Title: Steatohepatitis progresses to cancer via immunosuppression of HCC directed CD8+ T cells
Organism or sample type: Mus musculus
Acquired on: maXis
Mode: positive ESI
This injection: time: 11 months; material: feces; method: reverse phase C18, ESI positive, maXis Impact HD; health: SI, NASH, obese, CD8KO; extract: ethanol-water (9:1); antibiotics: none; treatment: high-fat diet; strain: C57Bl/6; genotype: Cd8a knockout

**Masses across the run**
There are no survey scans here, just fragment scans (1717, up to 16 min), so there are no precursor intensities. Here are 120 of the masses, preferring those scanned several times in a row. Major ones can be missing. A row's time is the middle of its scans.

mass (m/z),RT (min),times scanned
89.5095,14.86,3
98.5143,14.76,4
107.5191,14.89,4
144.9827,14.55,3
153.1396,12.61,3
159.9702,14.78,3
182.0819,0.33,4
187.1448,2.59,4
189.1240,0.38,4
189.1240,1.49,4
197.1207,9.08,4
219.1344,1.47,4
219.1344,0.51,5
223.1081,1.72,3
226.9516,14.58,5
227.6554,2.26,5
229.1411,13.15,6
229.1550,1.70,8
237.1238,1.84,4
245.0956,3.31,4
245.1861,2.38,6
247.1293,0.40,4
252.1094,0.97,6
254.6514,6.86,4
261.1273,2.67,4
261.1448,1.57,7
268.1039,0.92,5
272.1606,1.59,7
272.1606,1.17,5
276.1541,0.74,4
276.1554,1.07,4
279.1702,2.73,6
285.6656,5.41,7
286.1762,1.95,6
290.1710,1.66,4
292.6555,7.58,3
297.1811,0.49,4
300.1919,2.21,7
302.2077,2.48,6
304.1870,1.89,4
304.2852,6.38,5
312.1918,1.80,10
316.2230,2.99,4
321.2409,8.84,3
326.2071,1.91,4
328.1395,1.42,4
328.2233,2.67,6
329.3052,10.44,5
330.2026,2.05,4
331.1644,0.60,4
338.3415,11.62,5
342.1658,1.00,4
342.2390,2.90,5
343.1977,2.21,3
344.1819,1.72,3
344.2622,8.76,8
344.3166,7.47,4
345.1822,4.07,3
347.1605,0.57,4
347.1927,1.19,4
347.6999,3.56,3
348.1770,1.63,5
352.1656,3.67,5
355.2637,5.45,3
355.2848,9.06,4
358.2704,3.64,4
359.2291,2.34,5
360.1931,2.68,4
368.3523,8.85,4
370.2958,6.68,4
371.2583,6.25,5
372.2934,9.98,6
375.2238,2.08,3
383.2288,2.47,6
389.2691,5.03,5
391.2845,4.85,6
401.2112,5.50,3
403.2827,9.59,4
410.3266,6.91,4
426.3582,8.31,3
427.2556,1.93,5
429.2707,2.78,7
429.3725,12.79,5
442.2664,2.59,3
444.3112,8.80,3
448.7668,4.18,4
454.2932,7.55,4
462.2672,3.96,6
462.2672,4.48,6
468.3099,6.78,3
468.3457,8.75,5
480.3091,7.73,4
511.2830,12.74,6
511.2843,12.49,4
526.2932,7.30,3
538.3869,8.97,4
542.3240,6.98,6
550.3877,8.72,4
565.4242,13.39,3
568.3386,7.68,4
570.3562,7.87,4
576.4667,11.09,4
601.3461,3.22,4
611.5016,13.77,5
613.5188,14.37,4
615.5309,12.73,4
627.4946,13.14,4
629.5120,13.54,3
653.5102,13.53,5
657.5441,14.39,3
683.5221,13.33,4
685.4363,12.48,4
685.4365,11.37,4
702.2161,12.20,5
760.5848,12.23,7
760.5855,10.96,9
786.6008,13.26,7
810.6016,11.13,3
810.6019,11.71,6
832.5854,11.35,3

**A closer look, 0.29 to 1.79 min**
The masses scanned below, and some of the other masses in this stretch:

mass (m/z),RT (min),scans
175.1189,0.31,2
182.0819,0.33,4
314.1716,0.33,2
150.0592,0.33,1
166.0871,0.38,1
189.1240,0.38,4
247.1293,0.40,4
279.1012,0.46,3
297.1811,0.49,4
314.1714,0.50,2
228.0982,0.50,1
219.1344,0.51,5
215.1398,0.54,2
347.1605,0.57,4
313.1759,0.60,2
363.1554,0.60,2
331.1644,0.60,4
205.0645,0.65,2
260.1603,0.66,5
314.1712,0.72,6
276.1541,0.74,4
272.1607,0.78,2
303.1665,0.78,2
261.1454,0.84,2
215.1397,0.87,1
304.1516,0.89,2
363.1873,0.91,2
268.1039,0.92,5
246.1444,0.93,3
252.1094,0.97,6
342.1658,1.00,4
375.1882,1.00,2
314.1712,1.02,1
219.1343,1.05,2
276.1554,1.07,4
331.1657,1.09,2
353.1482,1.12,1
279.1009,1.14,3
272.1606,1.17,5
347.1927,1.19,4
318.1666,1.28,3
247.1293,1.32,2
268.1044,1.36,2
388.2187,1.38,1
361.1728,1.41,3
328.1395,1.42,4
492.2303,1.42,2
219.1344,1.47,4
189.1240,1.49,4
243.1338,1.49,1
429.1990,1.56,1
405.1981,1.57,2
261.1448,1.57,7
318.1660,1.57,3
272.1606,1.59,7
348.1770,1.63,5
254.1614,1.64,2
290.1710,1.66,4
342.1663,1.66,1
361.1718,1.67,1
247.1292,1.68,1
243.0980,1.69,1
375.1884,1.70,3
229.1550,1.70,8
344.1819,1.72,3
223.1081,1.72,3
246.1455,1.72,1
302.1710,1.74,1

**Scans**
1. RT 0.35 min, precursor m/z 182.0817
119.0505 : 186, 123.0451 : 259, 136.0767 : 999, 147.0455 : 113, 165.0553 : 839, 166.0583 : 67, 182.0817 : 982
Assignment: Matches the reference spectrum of Tyrosine. Formula C9H11NO3, ion [M+H]+, structure C(N)(Cc1ccc(O)cc1)C(=O)O. Belongs to Organic acids and derivatives / Carboxylic acids and derivatives.
Fragment ions:
182.0817 C9H12NO3+ precursor
165.0553 C9H9O3+ (loss of NH3)
147.0455 C9H7O2+ (loss of H2O + NH3)
136.0767 C8H10NO+ (loss of CH2O2)
123.0451 C7H7O2+ (loss of C2H5NO)
119.0505 C8H7O+ (loss of CH5NO2)

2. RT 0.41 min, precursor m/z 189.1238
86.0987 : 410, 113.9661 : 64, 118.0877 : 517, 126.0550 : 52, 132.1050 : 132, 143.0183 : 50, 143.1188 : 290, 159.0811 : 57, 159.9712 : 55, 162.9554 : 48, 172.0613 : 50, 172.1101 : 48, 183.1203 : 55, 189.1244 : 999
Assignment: Likely formula C8H16N2O3 ([M+H]+, ion C8H17N2O3+). Estimated probability 0.90. Likely class: Carboxylic acids and derivatives.
Chance of each structure for C8H16N2O3 [M+H]+:
Gly-Ile, CCC(C)C(NC(=O)CN)C(=O)O 0.14
Ala-Val, CC(N)C(=O)NC(C(=O)O)C(C)C 0.11
3-methyl-2-(methylcarbamoylamino)pentanoic acid, CCC(C)C(NC(=O)NC)C(=O)O 0.08
none of these 0.67
Fragment ions:
189.1244 C8H17N2O3+ precursor
143.1188 C7H15N2O+ (loss of CH2O2)
126.0550 C6H8NO2+
118.0877 C5H12NO2+ (loss of C3H5NO)

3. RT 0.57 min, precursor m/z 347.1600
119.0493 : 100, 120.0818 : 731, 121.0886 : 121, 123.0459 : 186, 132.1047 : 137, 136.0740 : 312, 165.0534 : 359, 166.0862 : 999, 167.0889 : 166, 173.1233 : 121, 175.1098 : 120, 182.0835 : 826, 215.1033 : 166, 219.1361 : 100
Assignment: Best ion formula, uncertain: C18H23N2O5+. Estimated probability 0.55.
Fragment ions:
215.1033 C9H15N2O4+ (loss of C9H8O)
166.0862 C9H12NO2+ (loss of C9H11NO3)
121.0886 C8H11N+•
120.0818 C8H10N+
119.0493 C8H7O+

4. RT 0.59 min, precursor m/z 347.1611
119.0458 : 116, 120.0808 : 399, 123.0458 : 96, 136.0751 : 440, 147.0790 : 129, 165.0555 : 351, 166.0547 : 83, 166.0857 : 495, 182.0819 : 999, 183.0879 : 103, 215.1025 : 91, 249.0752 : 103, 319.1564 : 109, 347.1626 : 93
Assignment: Likely formula C18H22N2O5 ([M+H]+, ion C18H23N2O5+). A better scan would help confirm this. Estimated probability 0.83.
Fragment ions:
347.1626 C18H23N2O5+ precursor
182.0819 C9H12NO3+ (loss of C9H11NO2)
165.0555 C9H9O3+ (loss of C9H14N2O2)
120.0808 C8H10N+
119.0458 C3H7N2O3+

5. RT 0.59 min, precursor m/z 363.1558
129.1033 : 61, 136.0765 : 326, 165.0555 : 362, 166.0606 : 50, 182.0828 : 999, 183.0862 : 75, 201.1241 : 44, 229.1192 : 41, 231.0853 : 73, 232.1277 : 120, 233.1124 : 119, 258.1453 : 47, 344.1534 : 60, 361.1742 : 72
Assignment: Likely Tyrosine, NC(Cc1ccc(O)cc1)C(=O)O (C9H11NO3, [2M+H]+). Estimated probability 0.84. Likely class: Carboxylic acids and derivatives. This ion alone may not settle the call.
Fragment ions:
229.1192 C10H17N2O4+ (loss of C8H6O2)
201.1241 C9H17N2O3+ (loss of C9H6O3)
182.0828 C9H12NO3+ (loss of C9H11NO3)
165.0555 C9H9O3+ from *C(Cc1ccc(O)cc1)C(=O)O
136.0765 C8H10NO+ tyrosine immonium
129.1033 C6H13N2O+

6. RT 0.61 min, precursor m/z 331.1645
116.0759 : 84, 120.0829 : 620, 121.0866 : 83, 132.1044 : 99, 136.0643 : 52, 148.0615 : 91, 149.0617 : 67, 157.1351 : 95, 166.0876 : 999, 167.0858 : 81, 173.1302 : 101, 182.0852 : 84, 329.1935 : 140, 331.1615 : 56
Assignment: The ion is C18H23N2O4+. A better scan would help confirm this. Estimated probability 0.91.
Fragment ions:
173.1302 C8H17N2O2+ (loss of C10H6O2)
167.0858 C13H11+ (loss of C5H12N2O4)
166.0876 C9H12NO2+ (loss of C9H11NO2)
157.1351 C8H17N2O+ (loss of C10H6O3)
148.0615 C5H10NO4+ (loss of C13H13N)

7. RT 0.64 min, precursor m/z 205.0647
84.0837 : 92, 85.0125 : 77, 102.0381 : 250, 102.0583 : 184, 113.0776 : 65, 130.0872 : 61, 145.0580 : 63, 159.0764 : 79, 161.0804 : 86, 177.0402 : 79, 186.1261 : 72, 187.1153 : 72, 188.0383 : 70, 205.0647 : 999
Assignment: The ion is C7H13N2O3S+. A better scan would help confirm this.

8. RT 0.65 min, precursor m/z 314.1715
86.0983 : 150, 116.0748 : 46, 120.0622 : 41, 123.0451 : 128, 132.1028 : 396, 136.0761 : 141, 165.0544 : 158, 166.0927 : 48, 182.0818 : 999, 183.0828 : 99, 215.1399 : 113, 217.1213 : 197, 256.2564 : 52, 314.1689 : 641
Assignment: Fragments with one fitting formula: 132.1028 C6H14NO2+, 123.0451 C7H7O2+. Tentative formulas, best first: C14H24N3O5+, score 0.33. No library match.

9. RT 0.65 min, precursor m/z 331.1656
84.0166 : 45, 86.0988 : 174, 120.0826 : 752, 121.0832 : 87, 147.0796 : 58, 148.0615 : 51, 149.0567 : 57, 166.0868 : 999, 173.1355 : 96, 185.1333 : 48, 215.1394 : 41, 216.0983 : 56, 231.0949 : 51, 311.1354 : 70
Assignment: The ion is C18H23N2O4+. A better scan would help confirm this. Estimated probability 0.94.
Fragment ions:
215.1394 C10H19N2O3+ (loss of C8H4O)
185.1333 C14H17+ (loss of C4H6N2O4)
166.0868 C9H12NO2+ (loss of C9H11NO2)
149.0567 C4H9N2O4+ (loss of C14H14)
148.0615 C5H10NO4+ (loss of C13H13N)

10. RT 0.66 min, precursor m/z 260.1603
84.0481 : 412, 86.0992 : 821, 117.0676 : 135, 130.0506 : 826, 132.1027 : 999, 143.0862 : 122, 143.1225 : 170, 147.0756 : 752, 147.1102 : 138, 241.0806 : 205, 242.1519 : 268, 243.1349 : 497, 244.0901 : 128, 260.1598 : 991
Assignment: Mass differences fit NH3 to 243.1349. Fragments with one fitting formula: 132.1027 C6H14NO2+, 130.0506 C5H8NO3+. No formula scored well. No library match.

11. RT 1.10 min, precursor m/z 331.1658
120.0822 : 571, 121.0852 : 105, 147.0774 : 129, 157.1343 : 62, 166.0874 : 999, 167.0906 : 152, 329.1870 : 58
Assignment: The ion is C18H23N2O4+. A better scan would help confirm this. Estimated probability 0.98.
Fragment ions:
166.0874 C9H12NO2+ (loss of C9H11NO2)
157.1343 C8H17N2O+ (loss of C10H6O3)
147.0774 C5H11N2O3+ (loss of C13H12O)
120.0822 C8H10N+

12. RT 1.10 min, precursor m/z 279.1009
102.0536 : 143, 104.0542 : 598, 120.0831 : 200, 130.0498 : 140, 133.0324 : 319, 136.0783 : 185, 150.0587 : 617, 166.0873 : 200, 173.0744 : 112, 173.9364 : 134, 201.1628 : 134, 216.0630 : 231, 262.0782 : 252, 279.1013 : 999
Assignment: [M+H]+ of C10H18N2O5S; best candidate, uncertain: gamma-Glutamylmethionine, CSCCC(NC(=O)CCC(N)C(=O)O)C(=O)O.

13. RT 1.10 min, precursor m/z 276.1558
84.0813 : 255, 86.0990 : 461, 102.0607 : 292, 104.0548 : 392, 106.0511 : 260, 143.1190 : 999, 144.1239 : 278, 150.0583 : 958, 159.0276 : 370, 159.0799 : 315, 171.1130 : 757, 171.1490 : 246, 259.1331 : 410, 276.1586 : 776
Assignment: Fragments with one fitting formula: 143.1190 C7H15N2O+, 84.0813 C5H10N+. No formula scored well. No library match.

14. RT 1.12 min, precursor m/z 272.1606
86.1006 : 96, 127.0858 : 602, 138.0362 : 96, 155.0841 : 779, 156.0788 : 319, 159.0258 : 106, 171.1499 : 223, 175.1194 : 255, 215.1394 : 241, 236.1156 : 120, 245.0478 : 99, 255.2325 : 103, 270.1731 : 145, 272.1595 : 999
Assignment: Fragments with one fitting formula: 171.1499 C9H19N2O+. No formula scored well. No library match.

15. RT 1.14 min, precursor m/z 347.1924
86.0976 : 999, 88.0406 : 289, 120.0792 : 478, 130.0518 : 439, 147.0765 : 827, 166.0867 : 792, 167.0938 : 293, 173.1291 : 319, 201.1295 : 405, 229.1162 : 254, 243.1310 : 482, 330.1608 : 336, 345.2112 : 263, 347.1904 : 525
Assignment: Fragments with one fitting formula: 147.0765 C5H11N2O3+, 86.0976 C5H12N+. Tentative formulas, best first: C14H27N4O6+, score 0.18. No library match.

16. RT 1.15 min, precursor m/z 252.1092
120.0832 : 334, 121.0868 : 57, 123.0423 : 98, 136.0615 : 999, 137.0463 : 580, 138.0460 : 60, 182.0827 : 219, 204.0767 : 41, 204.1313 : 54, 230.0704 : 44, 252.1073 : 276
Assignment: Likely formula C10H13N5O3 ([M+H]+, ion C10H14N5O3+). A better scan would help confirm this. Estimated probability 0.87.
Chance of each structure for C10H13N5O3 [M+H]+:
Deoxyadenosine, Nc1ncnc2c1ncn2C1CC(O)C(CO)O1 0.10
cordycepin, Nc1ncnc2c1ncn2C1OC(CO)CC1O 0.08
Oxetanocin A, Nc1ncnc2c1ncn2C1OC(CO)C1CO 0.07
Nc1ncnc2c1ncn2C1OCC(CO)C1O 0.03
none of these 0.72
Fragment ions:
252.1073 C10H14N5O3+ precursor
137.0463 C5H5N4O+ (loss of C5H9NO2)
136.0615 C5H6N5+ (loss of C5H8O3)

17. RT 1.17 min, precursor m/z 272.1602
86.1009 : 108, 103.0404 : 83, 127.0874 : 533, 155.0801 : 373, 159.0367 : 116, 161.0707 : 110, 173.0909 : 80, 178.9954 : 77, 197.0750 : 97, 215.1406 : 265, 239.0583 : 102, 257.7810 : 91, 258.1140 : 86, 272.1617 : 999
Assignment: Best ion formula, uncertain: C12H22N3O4+. A better scan would help confirm this.

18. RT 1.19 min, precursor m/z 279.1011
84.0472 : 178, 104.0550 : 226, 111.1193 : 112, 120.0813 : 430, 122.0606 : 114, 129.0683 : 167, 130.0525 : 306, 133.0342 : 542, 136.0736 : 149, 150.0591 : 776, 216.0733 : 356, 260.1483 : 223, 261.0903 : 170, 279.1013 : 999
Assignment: Likely gamma-Glutamylmethionine, CSCCC(NC(=O)CCC(N)C(=O)O)C(=O)O (C10H18N2O5S, [M+H]+).

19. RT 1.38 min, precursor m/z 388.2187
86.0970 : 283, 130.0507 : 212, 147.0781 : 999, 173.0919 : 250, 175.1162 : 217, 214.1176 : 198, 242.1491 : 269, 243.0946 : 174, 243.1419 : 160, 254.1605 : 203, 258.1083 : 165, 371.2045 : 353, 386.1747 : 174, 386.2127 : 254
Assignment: Fragments with one fitting formula: 130.0507 C5H8NO3+, 86.0970 C5H12N+. No formula scored well. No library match.

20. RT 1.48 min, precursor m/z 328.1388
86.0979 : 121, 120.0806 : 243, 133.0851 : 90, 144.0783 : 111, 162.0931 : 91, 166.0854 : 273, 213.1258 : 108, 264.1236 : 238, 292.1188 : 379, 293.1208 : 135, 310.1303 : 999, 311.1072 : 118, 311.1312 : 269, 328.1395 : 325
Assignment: The ion is C15H22NO7+. Estimated probability 0.94.
Fragment ions:
328.1395 C15H22NO7+ precursor
310.1303 C15H20NO6+ (loss of H2O)
292.1188 C15H18NO5+ (loss of 2 H2O)
264.1236 C14H18NO4+ (loss of CH2O2 + H2O)
120.0806 C8H10N+

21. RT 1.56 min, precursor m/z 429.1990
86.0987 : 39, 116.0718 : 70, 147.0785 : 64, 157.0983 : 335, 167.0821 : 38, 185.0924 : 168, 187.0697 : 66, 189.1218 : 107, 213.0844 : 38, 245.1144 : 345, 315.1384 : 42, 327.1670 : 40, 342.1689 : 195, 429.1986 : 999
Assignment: Fragments with one fitting formula: 157.0983 C7H13N2O2+, 116.0718 C5H10NO2+. No formula scored well. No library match.

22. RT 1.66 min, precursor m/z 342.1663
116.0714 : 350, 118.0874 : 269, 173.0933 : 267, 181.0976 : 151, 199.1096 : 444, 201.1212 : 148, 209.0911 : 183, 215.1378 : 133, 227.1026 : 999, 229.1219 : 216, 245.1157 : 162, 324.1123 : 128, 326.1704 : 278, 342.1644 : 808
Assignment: Fragments with one fitting formula: 118.0874 C5H12NO2+, 116.0714 C5H10NO2+. No formula scored well. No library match.

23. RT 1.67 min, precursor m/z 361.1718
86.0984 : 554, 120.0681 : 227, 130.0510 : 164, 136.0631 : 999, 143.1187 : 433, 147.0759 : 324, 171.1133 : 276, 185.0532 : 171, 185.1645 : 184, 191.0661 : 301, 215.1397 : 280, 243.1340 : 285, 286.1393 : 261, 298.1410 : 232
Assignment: Best ion formula, uncertain: C14H25N4O7+. Estimated probability 0.70.
Fragment ions:
298.1410 C13H20N3O5+ (loss of CH5NO2)
243.1340 C11H19N2O4+ (loss of C3H6N2O3)
215.1397 C10H19N2O3+ (loss of C4H6N2O4)
171.1133 C8H15N2O2+ (loss of C6H10N2O5)
143.1187 C7H15N2O+
136.0631 C7H8N2O+•
130.0510 C5H8NO3+
120.0681 C7H8N2+•

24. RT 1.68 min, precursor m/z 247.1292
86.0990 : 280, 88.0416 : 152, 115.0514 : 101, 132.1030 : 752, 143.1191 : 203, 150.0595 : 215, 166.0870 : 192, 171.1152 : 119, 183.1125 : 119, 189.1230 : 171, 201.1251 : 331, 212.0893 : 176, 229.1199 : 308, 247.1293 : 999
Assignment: Tentatively aspartylleucine, CC(C)CC(NC(=O)C(N)CC(=O)O)C(=O)O or a related isomer (C10H18N2O5, [M+H]+). Estimated probability 0.57. Likely class: Carboxylic acids and derivatives.
Fragment ions:
247.1293 C10H19N2O5+ precursor
229.1199 C10H17N2O4+ (loss of H2O)
201.1251 C9H17N2O3+ (loss of CH2O2)
166.0870 C9H12NO2+
143.1191 C7H15N2O+ (loss of C3H4O4)
132.1030 C6H14NO2+ (loss of C4H5NO3)
115.0514 C4H7N2O2+ (loss of C6H12O3)

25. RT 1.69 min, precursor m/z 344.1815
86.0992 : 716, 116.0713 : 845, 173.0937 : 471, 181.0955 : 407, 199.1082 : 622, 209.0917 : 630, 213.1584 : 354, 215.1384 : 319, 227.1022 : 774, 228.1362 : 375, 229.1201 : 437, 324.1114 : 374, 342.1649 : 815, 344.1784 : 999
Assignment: Mass differences fit C5H7NO3 to 215.1384. Fragments with one fitting formula: 116.0713 C5H10NO2+. No formula scored well. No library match.

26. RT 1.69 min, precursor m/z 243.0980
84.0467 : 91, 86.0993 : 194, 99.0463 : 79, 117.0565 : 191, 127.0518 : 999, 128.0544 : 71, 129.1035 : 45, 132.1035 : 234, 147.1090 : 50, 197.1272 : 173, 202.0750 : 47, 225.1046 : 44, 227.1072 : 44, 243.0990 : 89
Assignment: The ion is C10H15N2O5+. A better scan would help confirm this. Much of the strong signal is not assigned to this ion.

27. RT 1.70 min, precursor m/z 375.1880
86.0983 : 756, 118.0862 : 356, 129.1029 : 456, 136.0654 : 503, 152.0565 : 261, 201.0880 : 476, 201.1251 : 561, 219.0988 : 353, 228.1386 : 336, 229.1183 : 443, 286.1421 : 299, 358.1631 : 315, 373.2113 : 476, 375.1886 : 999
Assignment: Best ion formula, uncertain: C15H27N4O7+. Estimated probability 0.56.
Chance of each structure for C15H26N4O7 [M+H]+:
CC(C)CC(NC(=O)CCC(N)C(=O)O)C(=O)NC(CC(N)=O)C(=O)O 0.10
Asp-Ile-Gln, CCC(C)C(NC(=O)C(N)CC(=O)O)C(=O)NC(CCC(N)=O)C(=O)O 0.06
none of these 0.84
Fragment ions:
375.1886 C15H27N4O7+ precursor
358.1631 C15H24N3O7+ (loss of NH3)
229.1183 C10H17N2O4+ (loss of C5H10N2O3)
228.1386 C13H16N4+•
219.0988 C8H15N2O5+ (loss of C7H12N2O2)
201.1251 C9H17N2O3+ (loss of C6H10N2O4)
201.0880 C8H13N2O4+ (loss of C7H14N2O3)
152.0565 C4H10NO5+
129.1029 C6H13N2O+
118.0862 C5H12NO2+

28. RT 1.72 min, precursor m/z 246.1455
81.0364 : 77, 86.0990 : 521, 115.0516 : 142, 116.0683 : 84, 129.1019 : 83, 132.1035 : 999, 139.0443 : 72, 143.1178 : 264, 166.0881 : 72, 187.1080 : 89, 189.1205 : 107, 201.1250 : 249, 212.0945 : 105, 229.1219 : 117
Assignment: Likely formula C10H19N3O4 ([M+H]+, ion C10H20N3O4+). Estimated probability 0.95. Likely class: Carboxylic acids and derivatives.
Chance of each structure for C10H19N3O4 [M+H]+:
Gly-Gly-Leu, CC(C)CC(NC(=O)CNC(=O)CN)C(=O)O 0.21
Gly-Gly-Ile, CCC(C)C(NC(=O)CNC(=O)CN)C(=O)O 0.07
Asparaginyl-Isoleucine, CCC(C)C(NC(=O)C(N)CC(N)=O)C(=O)O 0.04
none of these 0.68
Fragment ions:
201.1250 C9H17N2O3+ (loss of CH3NO)
187.1080 C8H15N2O3+ (loss of C2H5NO)
143.1178 C7H15N2O+ (loss of C3H5NO3)
132.1035 C6H14NO2+ (loss of C4H6N2O2)
129.1019 C6H13N2O+ (loss of C4H7NO3)
115.0516 C4H7N2O2+ (loss of C6H13NO2)

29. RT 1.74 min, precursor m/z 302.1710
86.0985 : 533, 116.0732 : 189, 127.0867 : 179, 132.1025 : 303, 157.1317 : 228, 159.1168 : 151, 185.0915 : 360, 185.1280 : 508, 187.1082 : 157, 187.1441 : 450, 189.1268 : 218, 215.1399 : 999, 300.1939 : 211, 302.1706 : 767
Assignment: Fragments with one fitting formula: 159.1168 C12H15+, 132.1025 C6H14NO2+. No formula scored well. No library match.

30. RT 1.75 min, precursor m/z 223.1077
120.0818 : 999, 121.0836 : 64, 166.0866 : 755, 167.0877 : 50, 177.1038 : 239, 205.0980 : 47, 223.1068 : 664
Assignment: Glycyl-L-phenylalanine, C11H14N2O3, [M+H]+, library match (level 2). SMILES NCC(=O)NC(Cc1ccccc1)C(=O)O. Compound class: Organic acids and derivatives / Carboxylic acids and derivatives.
Fragment ions:
223.1068 C11H15N2O3+ precursor
205.0980 C11H13N2O2+ (loss of H2O)
177.1038 C10H13N2O+ (loss of CH2O2)
166.0866 C9H12NO2+ from *NC(Cc1ccccc1)C(=O)O
120.0818 C8H10N+ phenylalanine immonium

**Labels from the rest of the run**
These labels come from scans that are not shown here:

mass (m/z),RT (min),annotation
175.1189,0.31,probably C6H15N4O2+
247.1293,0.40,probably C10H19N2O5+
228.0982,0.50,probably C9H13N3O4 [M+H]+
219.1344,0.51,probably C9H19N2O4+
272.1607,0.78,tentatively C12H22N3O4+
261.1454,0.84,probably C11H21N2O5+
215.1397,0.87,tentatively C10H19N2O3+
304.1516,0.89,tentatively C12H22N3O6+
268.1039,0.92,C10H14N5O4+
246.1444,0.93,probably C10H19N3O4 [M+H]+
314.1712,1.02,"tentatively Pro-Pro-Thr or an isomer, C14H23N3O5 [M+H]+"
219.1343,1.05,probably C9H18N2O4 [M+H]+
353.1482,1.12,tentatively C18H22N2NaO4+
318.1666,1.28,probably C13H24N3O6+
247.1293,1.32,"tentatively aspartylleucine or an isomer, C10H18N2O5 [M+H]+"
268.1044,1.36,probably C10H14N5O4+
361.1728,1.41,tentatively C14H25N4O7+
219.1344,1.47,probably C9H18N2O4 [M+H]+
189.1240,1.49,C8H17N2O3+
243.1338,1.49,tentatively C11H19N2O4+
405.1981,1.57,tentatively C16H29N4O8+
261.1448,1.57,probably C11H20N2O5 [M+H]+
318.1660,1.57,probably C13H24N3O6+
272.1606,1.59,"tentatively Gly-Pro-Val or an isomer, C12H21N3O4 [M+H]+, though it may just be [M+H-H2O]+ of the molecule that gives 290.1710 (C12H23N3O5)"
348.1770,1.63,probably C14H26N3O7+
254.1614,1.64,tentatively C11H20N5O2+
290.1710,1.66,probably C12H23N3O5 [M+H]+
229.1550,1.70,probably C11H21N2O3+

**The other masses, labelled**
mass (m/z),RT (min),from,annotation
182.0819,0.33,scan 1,"putatively Tyrosine, C9H11NO3 [M+H]+"
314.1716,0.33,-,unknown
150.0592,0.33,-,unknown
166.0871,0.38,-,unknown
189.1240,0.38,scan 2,probably C8H16N2O3 [M+H]+
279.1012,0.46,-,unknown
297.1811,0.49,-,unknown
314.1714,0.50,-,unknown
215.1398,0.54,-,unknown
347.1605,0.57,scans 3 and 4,probably C18H22N2O5 [M+H]+
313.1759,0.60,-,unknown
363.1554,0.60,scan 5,"likely Tyrosine, C9H11NO3 [2M+H]+"
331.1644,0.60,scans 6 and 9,probably C18H23N2O4+
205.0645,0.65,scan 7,probably C7H13N2O3S+
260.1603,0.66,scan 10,unknown
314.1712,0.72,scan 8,unknown
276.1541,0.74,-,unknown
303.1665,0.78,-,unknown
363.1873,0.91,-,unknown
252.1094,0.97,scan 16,probably C10H13N5O3 [M+H]+
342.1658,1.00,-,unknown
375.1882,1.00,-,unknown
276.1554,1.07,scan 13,unknown
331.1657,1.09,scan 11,probably C18H23N2O4+
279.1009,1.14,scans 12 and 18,"likely gamma-Glutamylmethionine, C10H18N2O5S [M+H]+"
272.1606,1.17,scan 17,tentatively C12H22N3O4+
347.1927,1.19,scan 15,unknown
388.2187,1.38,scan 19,unknown
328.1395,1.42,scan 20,C15H22NO7+
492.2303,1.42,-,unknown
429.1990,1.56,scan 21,unknown
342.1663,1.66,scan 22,unknown
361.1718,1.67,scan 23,tentatively C14H25N4O7+
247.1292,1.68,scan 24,"tentatively aspartylleucine or an isomer, C10H18N2O5 [M+H]+"
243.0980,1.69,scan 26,probably C10H15N2O5+ (the spectrum may be mixed)
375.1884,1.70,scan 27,tentatively C15H27N4O7+
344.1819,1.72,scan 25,unknown
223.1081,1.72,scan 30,"putatively Glycyl-L-phenylalanine, C11H14N2O3 [M+H]+"
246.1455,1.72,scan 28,probably C10H19N3O4 [M+H]+
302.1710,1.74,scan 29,unknown